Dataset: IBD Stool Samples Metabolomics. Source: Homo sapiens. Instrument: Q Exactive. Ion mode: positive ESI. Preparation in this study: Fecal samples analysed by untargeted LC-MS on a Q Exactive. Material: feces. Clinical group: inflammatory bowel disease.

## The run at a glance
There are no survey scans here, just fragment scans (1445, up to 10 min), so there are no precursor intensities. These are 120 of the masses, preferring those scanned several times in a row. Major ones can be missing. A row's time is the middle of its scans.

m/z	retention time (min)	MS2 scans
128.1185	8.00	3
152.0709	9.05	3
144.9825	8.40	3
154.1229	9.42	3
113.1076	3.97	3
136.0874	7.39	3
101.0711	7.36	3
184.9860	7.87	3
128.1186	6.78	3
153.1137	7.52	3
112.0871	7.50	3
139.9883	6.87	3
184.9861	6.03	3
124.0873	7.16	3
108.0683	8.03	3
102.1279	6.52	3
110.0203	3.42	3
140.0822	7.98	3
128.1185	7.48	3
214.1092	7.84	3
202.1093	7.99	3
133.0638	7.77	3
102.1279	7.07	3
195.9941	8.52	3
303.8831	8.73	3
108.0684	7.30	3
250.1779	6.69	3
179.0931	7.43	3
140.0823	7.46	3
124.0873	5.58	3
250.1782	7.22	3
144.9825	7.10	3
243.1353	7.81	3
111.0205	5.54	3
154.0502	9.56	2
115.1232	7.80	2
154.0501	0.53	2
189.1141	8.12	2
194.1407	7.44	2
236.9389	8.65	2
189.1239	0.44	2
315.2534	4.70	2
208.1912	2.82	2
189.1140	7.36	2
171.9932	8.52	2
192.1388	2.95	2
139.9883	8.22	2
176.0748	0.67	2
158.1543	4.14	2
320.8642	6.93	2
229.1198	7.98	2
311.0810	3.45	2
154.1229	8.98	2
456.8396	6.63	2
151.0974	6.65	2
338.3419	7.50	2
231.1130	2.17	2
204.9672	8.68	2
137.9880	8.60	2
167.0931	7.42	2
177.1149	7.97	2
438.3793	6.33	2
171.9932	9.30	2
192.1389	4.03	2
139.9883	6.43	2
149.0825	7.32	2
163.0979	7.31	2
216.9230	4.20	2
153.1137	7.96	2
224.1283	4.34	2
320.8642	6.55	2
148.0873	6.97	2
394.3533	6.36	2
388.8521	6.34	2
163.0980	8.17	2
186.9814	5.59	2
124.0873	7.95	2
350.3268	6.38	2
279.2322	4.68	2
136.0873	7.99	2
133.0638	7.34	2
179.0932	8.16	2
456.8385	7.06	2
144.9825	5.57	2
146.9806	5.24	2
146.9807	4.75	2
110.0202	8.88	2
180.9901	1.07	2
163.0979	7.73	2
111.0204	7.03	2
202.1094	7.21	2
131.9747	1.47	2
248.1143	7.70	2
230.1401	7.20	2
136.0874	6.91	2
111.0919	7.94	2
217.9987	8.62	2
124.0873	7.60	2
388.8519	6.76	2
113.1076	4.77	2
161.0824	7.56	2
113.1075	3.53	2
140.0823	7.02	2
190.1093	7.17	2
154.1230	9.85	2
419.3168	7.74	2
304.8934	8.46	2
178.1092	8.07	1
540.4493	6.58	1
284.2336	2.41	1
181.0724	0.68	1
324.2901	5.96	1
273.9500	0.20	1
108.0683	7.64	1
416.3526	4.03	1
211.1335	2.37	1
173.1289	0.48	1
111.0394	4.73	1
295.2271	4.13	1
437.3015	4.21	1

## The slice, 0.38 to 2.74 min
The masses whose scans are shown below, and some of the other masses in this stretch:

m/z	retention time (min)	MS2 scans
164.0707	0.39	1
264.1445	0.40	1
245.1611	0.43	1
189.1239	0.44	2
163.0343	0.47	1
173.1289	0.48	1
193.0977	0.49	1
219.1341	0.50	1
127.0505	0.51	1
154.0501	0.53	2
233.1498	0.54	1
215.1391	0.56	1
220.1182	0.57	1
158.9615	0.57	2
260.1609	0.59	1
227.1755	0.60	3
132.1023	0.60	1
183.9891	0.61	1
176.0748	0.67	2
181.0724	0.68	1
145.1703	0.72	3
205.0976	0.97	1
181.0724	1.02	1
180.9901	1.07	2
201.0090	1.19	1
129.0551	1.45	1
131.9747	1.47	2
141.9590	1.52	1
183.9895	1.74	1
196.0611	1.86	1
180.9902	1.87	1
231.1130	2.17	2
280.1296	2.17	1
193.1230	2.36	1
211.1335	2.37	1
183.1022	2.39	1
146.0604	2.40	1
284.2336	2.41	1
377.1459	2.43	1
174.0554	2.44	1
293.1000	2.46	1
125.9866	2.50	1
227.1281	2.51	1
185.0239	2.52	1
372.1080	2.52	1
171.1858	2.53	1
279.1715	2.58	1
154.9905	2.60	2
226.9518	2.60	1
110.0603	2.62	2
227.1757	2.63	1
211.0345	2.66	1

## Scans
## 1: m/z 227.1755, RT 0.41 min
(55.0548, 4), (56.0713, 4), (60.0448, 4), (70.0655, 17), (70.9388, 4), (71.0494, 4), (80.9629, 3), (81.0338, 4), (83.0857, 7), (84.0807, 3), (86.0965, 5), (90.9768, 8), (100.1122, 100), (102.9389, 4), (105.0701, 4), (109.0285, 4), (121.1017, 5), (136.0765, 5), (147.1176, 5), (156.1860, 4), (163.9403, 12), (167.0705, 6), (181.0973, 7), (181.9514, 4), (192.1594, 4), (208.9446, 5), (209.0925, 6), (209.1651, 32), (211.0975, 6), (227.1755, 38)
Composition C12H23N2O2+; not identified further. Confidence 0.94.
Fragment ions:
  70.0655 C4H8N+
  71.0494 C4H7O+
  83.0857 C6H11+
  86.0965 C5H12N+
  100.1122 C6H14N+
  105.0701 C8H9+
  121.1017 C9H13+
  147.1176 C11H15+
  209.1651 C12H21N2O+ (loss of H2O)
  227.1755 precursor

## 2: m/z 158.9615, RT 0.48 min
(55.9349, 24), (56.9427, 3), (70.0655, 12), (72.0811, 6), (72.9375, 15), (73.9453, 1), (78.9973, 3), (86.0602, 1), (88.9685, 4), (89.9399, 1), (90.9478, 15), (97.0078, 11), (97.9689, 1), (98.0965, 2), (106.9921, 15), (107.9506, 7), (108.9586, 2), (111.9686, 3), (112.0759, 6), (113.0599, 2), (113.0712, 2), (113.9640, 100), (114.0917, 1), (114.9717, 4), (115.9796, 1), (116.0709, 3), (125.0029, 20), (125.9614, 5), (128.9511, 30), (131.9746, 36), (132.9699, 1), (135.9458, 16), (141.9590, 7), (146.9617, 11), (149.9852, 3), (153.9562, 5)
Likely salt cluster ion. Confidence 0.80.

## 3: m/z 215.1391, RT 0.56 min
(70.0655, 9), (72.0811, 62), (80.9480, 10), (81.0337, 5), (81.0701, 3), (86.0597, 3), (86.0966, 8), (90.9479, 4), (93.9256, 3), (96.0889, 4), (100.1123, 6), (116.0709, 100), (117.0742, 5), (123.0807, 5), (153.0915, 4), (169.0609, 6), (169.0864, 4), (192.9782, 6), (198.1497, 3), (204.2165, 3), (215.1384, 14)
Formula C10H18N2O3, ion [M+H]+. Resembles Valylproline (CC(C)C(N)C(=O)N1CCCC1C(=O)O) but not peak for peak; possibly an isomer. Compound class: Organic acids and derivatives / Carboxylic acids and derivatives.
Fragment ions:
  70.0655 C4H8N+
  72.0811 C4H10N+
  86.0966 C5H12N+
  116.0709 C5H10NO2+ (loss of C5H9NO)
  215.1384 precursor

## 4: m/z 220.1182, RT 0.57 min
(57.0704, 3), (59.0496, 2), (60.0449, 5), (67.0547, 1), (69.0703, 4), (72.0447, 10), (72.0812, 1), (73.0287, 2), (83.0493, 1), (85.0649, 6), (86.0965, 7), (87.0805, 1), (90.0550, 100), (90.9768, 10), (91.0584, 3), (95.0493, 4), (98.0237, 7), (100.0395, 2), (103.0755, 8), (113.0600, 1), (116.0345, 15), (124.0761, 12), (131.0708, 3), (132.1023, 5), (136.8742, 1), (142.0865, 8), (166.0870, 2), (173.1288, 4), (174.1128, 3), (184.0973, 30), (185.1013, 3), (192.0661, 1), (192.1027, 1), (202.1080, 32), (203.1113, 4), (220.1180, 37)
Neutral formula C9H17NO5 ([M+H]+); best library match pantothenic acid, SMILES CC(C)(CO)C(O)C(=O)NCCC(=O)O.
Fragment ions:
  57.0704 C4H9+
  59.0496 C3H7O+
  67.0547 C5H7+
  69.0703 C5H9+
  72.0447 C3H6NO+
  73.0287 C3H5O2+
  83.0493 C5H7O+
  85.0649 C5H9O+
  86.0965 C5H12N+
  87.0805 C5H11O+
  90.0550 C3H8NO2+
  95.0493 C6H7O+
  98.0237 C4H4NO2+
  100.0395 C4H6NO2+
  103.0755 C5H11O2+ (piece *C(O)C(C)(C)CO)
  113.0600 C6H9O2+
  116.0345 C4H6NO3+ (piece *C(=O)NCCC(=O)O)
  124.0761 C7H10NO+
  131.0708 C6H11O3+ (piece *C(=O)C(O)C(C)(C)CO)
  142.0865 C7H12NO2+ (loss of C2H6O3)
  166.0870 C9H12NO2+ (loss of 3 H2O)
  174.1128 C8H16NO3+ (loss of CH2O2)
  184.0973 C9H14NO3+ (loss of 2 H2O)
  202.1080 C9H16NO4+ (loss of H2O)
  220.1180 precursor

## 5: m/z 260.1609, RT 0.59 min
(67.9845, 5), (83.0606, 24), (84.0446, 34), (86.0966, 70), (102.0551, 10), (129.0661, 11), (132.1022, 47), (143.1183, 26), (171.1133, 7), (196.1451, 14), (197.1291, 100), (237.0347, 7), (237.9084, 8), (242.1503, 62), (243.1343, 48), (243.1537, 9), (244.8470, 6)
C11H22N3O4+; most likely C11H21N3O4 as [M+H]+. No structure assigned. Confidence 0.98. Likely class: Carboxylic acids and derivatives.
Fragment ions:
  83.0606 C4H7N2+
  84.0446 C4H6NO+
  86.0966 C5H12N+
  102.0551 C4H8NO2+
  129.0661 C5H9N2O2+
  132.1022 C6H14NO2+
  143.1183 C7H15N2O+
  171.1133 C8H15N2O2+ (loss of C3H7NO2)
  196.1451 C10H18N3O+ (loss of CH2O2 + H2O)
  197.1291 C10H17N2O2+ (loss of CH5NO2)
  242.1503 C11H20N3O3+ (loss of H2O)
  243.1343 C11H19N2O4+ (loss of NH3)
Structure candidates for C11H21N3O4 [M+H]+, most likely first:
  Gln-Ile, CCC(C)C(NC(=O)C(N)CCC(N)=O)C(=O)O, p=10%
  Gln-Leu, CC(C)CC(NC(=O)C(N)CCC(N)=O)C(=O)O, p=6%
  other, p=84%

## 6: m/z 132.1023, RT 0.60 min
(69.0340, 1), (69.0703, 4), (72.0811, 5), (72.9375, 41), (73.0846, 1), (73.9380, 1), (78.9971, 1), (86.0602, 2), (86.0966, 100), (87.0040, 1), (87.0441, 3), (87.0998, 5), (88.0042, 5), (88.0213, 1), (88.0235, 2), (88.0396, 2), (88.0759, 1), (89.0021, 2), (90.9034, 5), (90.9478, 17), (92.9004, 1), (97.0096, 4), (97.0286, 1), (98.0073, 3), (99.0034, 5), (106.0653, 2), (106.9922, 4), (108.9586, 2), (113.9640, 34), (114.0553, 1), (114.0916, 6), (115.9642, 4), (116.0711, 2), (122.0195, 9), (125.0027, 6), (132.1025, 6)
C6H14NO2+; most likely C6H13NO2 as [M+H]+. No structure assigned. Confidence 0.97. Likely class: Carboxylic acids and derivatives.
Fragment ions:
  69.0703 C5H9+ (loss of CH5NO2)
  72.0811 C4H10N+ (loss of C2H4O2)
  86.0966 C5H12N+ (loss of CH2O2)
  114.0916 C6H12NO+ (loss of H2O)
  132.1025 precursor
Structure candidates for C6H13NO2 [M+H]+, most likely first:
  Leucine, CC(C)CC(N)C(=O)O, p=14%
  Isoleucine, CCC(C)C(N)C(=O)O, p=12%
  Norleucine, CCCCC(N)C(=O)O, p=5%
  other, p=69%

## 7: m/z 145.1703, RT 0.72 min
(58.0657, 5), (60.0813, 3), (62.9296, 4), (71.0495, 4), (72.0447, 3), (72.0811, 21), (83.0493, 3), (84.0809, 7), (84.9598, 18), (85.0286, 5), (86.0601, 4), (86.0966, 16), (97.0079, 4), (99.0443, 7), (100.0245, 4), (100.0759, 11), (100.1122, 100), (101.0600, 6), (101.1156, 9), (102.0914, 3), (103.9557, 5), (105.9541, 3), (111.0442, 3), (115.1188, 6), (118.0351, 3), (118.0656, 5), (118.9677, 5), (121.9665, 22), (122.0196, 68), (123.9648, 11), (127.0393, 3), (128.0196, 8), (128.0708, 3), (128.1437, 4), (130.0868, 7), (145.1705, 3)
C8H21N2+; most likely C8H20N2 as [M+H]+. No structure assigned. Confidence 0.92. Likely class: Organonitrogen compounds.
Fragment ions:
  58.0657 C3H8N+ (loss of C5H13N)
  72.0811 C4H10N+ (loss of C4H11N)
  86.0966 C5H12N+ (loss of C3H9N)
  100.1122 C6H14N+ (loss of C2H7N)
  145.1705 precursor

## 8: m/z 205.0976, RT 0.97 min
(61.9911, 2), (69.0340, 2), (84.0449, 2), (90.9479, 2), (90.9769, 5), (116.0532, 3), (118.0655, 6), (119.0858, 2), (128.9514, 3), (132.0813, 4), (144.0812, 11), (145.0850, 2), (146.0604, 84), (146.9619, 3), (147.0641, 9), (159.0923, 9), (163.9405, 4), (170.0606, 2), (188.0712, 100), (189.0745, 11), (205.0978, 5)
Tryptophan, C11H12N2O2, [M+H]+, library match (level 2). SMILES NC(Cc1c[nH]c2ccccc12)C(=O)O The spectrum does not separate it from O=C(O)CNCc1c[nH]c2ccccc12.
Fragment ions:
  118.0655 C8H8N+ (loss of C3H5NO2)
  132.0813 C9H10N+ (loss of C2H3NO2)
  144.0812 C10H10N+ (loss of CH3NO2)
  146.0604 C9H8NO+ (loss of C2H5NO)
  159.0923 C10H11N2+ (loss of CH2O2)
  170.0606 C11H8NO+ (loss of H2O + NH3)
  188.0712 C11H10NO2+ (loss of NH3)
  205.0978 precursor

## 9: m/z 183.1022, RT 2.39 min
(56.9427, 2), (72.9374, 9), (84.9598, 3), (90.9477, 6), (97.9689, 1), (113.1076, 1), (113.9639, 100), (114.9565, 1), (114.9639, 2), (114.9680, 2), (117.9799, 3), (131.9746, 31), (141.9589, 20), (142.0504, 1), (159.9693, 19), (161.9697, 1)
Likely inorganic or metal-containing ion. Confidence 0.80.

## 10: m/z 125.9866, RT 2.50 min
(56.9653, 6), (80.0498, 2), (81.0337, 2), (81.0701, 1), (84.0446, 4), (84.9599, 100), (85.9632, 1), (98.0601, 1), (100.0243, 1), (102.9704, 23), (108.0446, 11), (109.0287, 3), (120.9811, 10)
Probably not a sample metabolite as such: calcium adduct ion, CaC3H4NO2+. Confidence 0.65.

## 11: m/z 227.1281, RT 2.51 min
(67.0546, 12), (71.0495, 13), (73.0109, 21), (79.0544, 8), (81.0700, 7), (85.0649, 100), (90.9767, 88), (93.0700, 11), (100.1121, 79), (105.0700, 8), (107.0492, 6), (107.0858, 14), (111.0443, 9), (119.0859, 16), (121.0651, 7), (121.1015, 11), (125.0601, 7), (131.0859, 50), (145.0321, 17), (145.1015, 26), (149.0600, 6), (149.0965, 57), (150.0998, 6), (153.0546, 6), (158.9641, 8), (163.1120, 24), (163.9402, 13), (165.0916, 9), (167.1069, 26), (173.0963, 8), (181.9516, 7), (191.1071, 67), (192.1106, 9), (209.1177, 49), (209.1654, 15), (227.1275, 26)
Likely 12-hydroxyjasmonic acid, O=C(O)CC1CCC(=O)C1CC=CCCO (C12H18O4, [M+H]+). Confidence 0.84. Likely class: Fatty Acyls.
Fragment ions:
  67.0546 C5H7+
  71.0495 C4H7O+ (piece *C=CCCO)
  79.0544 C6H7+
  81.0700 C6H9+
  85.0649 C5H9O+ (piece *CC=CCCO)
  93.0700 C7H9+
  105.0700 C8H9+
  107.0492 C7H7O+
  107.0858 C8H11+
  111.0443 C6H7O2+
  119.0859 C9H11+
  121.0651 C8H9O+
  121.1015 C9H13+
  125.0601 C7H9O2+
  131.0859 C10H11+
  145.1015 C11H13+
  149.0600 C9H9O2+
  149.0965 C10H13O+ (loss of C2H6O3)
  153.0546 C8H9O3+ (loss of C4H10O)
  163.1120 C11H15O+ (loss of CH2O2 + H2O)
  165.0916 C10H13O2+ (loss of C2H6O2)
  167.1069 C10H15O2+ (piece *C1CCC(=O)C1CC=CCCO)
  173.0963 C12H13O+ (loss of 3 H2O)
  191.1071 C12H15O2+ (loss of 2 H2O)
  209.1177 C12H17O3+ (loss of H2O)
  227.1275 precursor
Structure candidates for C12H18O4 [M+H]+, most likely first:
  12-hydroxyjasmonic acid, O=C(O)CC1CCC(=O)C1CC=CCCO, p=84%
  5-[2-(5-acetyloxolan-2-yl)ethyl]oxolan-2-one, CC(=O)C1CCC(CCC2CCC(=O)O2)O1, p=3%
  other, p=13%

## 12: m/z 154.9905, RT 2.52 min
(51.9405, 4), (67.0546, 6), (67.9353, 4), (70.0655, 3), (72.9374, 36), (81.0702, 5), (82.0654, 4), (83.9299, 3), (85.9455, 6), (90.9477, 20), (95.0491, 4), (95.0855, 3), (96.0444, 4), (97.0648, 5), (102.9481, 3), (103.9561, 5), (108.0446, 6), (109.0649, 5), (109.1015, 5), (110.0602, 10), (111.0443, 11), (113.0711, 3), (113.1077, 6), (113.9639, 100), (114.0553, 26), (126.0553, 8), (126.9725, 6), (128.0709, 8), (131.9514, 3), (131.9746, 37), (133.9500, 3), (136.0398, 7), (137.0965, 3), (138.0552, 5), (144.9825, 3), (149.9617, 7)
Probably not a sample metabolite as such: iron adduct ion, FeC4H7N2O+. Confidence 0.97.

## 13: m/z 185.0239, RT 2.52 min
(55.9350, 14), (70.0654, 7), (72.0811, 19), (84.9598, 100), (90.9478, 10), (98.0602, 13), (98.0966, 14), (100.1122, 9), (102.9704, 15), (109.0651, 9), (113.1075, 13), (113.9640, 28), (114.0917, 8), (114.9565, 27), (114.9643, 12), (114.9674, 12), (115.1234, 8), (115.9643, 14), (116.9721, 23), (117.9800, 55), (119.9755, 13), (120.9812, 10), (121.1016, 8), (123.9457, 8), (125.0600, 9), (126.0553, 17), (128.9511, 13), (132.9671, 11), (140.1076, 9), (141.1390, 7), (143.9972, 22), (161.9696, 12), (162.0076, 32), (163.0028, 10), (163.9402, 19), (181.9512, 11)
Likely inorganic or metal-containing ion. Confidence 0.80.

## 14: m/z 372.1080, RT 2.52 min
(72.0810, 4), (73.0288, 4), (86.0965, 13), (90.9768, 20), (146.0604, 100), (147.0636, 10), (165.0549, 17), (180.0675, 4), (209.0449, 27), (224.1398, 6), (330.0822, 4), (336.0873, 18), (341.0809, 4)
Neutral losses: 2 H2O to 336.0873. Tentative formulas, best first: C19H18NO7+ 0.88. If C19H18NO7+: assigned ions: 336.0873 C19H14NO5+, 209.0449 C10H9O5+, 165.0549 C9H9O3+, 146.0604 C9H8NO+, 73.0288 C3H5O2+, 72.0810 C4H10N+. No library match.

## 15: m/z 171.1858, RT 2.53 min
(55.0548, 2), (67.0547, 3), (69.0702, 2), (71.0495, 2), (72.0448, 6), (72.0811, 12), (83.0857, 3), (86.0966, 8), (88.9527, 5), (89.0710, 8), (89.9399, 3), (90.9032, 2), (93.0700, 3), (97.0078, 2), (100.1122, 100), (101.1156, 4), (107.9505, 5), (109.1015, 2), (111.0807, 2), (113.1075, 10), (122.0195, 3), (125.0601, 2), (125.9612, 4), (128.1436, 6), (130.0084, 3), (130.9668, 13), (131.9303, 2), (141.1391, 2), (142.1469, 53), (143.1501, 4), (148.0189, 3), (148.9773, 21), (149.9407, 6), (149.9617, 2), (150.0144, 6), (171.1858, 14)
C10H23N2+; most likely C10H22N2 as [M+H]+. No structure assigned. Confidence 0.88.
Fragment ions:
  72.0811 C4H10N+ (loss of C6H13N)
  86.0966 C5H12N+ (loss of C5H11N)
  100.1122 C6H14N+ (loss of C4H9N)
  113.1075 C6H13N2+ (loss of C4H10)
  128.1436 C8H18N+ (loss of C2H5N)
  171.1858 precursor
Structure candidates for C10H22N2 [M+H]+, most likely first:
  N,N,N',N'-tetraethylethene-1,2-diamine, CCN(C=CN(CC)CC)CC, p=17%
  other, p=83%

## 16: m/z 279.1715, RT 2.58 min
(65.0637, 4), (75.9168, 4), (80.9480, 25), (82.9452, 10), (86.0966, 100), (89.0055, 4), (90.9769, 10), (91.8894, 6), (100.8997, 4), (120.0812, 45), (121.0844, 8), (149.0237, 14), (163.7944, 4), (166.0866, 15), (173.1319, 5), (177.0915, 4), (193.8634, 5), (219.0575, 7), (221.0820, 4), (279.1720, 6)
C15H23N2O3+; most likely C15H22N2O3 as [M+H]+. No structure assigned. Confidence 0.90. Likely class: Carboxylic acids and derivatives. This scan alone may not settle the call.
Fragment ions:
  86.0966 C5H12N+
  120.0812 C8H10N+
  149.0237 C8H5O3+
  166.0866 C9H12NO2+
  173.1319 C13H17+
  177.0915 C11H13O2+
  279.1720 precursor

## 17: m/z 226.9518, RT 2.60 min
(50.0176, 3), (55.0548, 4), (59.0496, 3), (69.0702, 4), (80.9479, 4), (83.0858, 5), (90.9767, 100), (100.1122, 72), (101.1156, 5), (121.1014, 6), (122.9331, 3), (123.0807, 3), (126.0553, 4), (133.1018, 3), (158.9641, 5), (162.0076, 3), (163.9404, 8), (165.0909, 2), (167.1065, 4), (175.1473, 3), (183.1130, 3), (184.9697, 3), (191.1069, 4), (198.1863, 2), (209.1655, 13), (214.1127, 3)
Likely salt cluster ion. Confidence 0.97.

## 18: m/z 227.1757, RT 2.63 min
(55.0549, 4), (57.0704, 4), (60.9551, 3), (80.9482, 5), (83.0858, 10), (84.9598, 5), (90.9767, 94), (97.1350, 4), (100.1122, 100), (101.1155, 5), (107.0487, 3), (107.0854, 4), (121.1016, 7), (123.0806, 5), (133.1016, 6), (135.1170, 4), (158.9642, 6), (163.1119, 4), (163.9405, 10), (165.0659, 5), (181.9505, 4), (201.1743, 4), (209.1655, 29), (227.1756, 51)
Tentatively 1,8-diazacyclotetradecane-2,7-dione, O=C1CCCCC(=O)NCCCCCCN1 (C12H22N2O2, [M+H]+). This scan alone may not settle the call. Confidence 0.59.
Fragment ions:
  57.0704 C4H9+
  83.0858 C6H11+
  100.1122 C6H14N+
  121.1016 C9H13+
  123.0806 C8H11O+
  133.1016 C10H13+
  135.1170 C10H15+ (loss of C2H8N2O2)
  209.1655 C12H21N2O+ (loss of H2O)
  227.1756 precursor
Structure candidates for C12H22N2O2 [M+H]+, most likely first:
  1,8-diazacyclotetradecane-2,7-dione, O=C1CCCCC(=O)NCCCCCCN1, p=59%
  other, p=41%

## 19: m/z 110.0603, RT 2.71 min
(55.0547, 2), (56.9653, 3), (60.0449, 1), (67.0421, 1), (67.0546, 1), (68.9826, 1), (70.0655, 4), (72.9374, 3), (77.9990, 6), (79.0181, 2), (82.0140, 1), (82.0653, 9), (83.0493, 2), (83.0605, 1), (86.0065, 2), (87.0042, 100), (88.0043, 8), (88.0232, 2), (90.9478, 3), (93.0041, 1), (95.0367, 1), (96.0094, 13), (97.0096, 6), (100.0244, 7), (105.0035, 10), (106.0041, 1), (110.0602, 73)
Composition C6H8NO+; not identified further. This scan alone may not settle the call. Much of the strong signal is not assigned to this ion.

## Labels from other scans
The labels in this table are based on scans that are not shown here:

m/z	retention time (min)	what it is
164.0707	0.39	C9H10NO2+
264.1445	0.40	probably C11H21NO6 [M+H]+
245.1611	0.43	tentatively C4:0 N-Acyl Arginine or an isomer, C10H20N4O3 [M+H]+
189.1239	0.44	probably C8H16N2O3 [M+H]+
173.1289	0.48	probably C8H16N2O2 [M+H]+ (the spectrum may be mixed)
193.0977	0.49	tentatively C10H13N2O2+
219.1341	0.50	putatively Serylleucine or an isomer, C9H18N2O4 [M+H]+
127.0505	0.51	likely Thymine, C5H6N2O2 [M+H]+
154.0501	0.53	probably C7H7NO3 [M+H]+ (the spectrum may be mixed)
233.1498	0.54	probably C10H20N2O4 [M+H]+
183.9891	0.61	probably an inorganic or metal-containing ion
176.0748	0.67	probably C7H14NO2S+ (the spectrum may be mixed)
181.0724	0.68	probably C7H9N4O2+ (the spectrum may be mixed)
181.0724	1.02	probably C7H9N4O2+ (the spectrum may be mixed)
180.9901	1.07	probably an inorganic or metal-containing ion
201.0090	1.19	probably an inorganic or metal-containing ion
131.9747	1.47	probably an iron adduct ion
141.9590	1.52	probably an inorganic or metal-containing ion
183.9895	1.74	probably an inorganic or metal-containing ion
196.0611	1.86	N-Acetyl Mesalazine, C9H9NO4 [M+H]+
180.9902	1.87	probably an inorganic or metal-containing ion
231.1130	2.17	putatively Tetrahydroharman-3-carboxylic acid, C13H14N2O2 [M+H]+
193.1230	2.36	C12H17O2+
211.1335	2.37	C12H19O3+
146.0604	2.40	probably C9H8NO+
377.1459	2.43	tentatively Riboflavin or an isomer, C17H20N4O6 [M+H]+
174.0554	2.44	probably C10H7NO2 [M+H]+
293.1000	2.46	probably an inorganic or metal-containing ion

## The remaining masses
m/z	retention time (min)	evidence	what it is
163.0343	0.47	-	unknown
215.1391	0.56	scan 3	tentatively Valylproline or an isomer, C10H18N2O3 [M+H]+
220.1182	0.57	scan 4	putatively pantothenic acid, C9H17NO5 [M+H]+
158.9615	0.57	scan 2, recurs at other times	probably a salt cluster ion (perhaps background, or a peak's tail)
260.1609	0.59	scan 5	probably C11H21N3O4 [M+H]+
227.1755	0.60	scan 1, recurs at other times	C12H23N2O2+ (perhaps background, or a peak's tail)
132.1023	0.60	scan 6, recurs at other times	probably C6H13NO2 [M+H]+ (perhaps background, or a peak's tail)
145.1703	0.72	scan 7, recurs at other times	probably C8H20N2 [M+H]+ (perhaps background, or a peak's tail)
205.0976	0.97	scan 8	putatively Tryptophan or an isomer, C11H12N2O2 [M+H]+
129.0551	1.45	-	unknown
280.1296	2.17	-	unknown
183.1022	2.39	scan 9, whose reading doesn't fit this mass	unknown
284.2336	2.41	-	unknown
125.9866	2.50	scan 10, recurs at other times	probably a calcium adduct ion (perhaps background, or a peak's tail)
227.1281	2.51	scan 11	likely 12-hydroxyjasmonic acid, C12H18O4 [M+H]+
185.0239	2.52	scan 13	probably an inorganic or metal-containing ion
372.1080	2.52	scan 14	unknown
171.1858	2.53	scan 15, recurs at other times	probably C10H22N2 [M+H]+ (perhaps background, or a peak's tail)
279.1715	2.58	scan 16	probably C15H22N2O3 [M+H]+
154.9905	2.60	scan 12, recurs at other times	probably an iron adduct ion (perhaps background, or a peak's tail)
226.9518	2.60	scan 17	probably a salt cluster ion
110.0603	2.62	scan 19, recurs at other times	probably C6H8NO+ (the spectrum may be mixed) (perhaps background, or a peak's tail)
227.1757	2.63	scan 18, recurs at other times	tentatively 1,8-diazacyclotetradecane-2,7-dione, C12H22N2O2 [M+H]+, usually a lab contaminant (perhaps background, or a peak's tail)
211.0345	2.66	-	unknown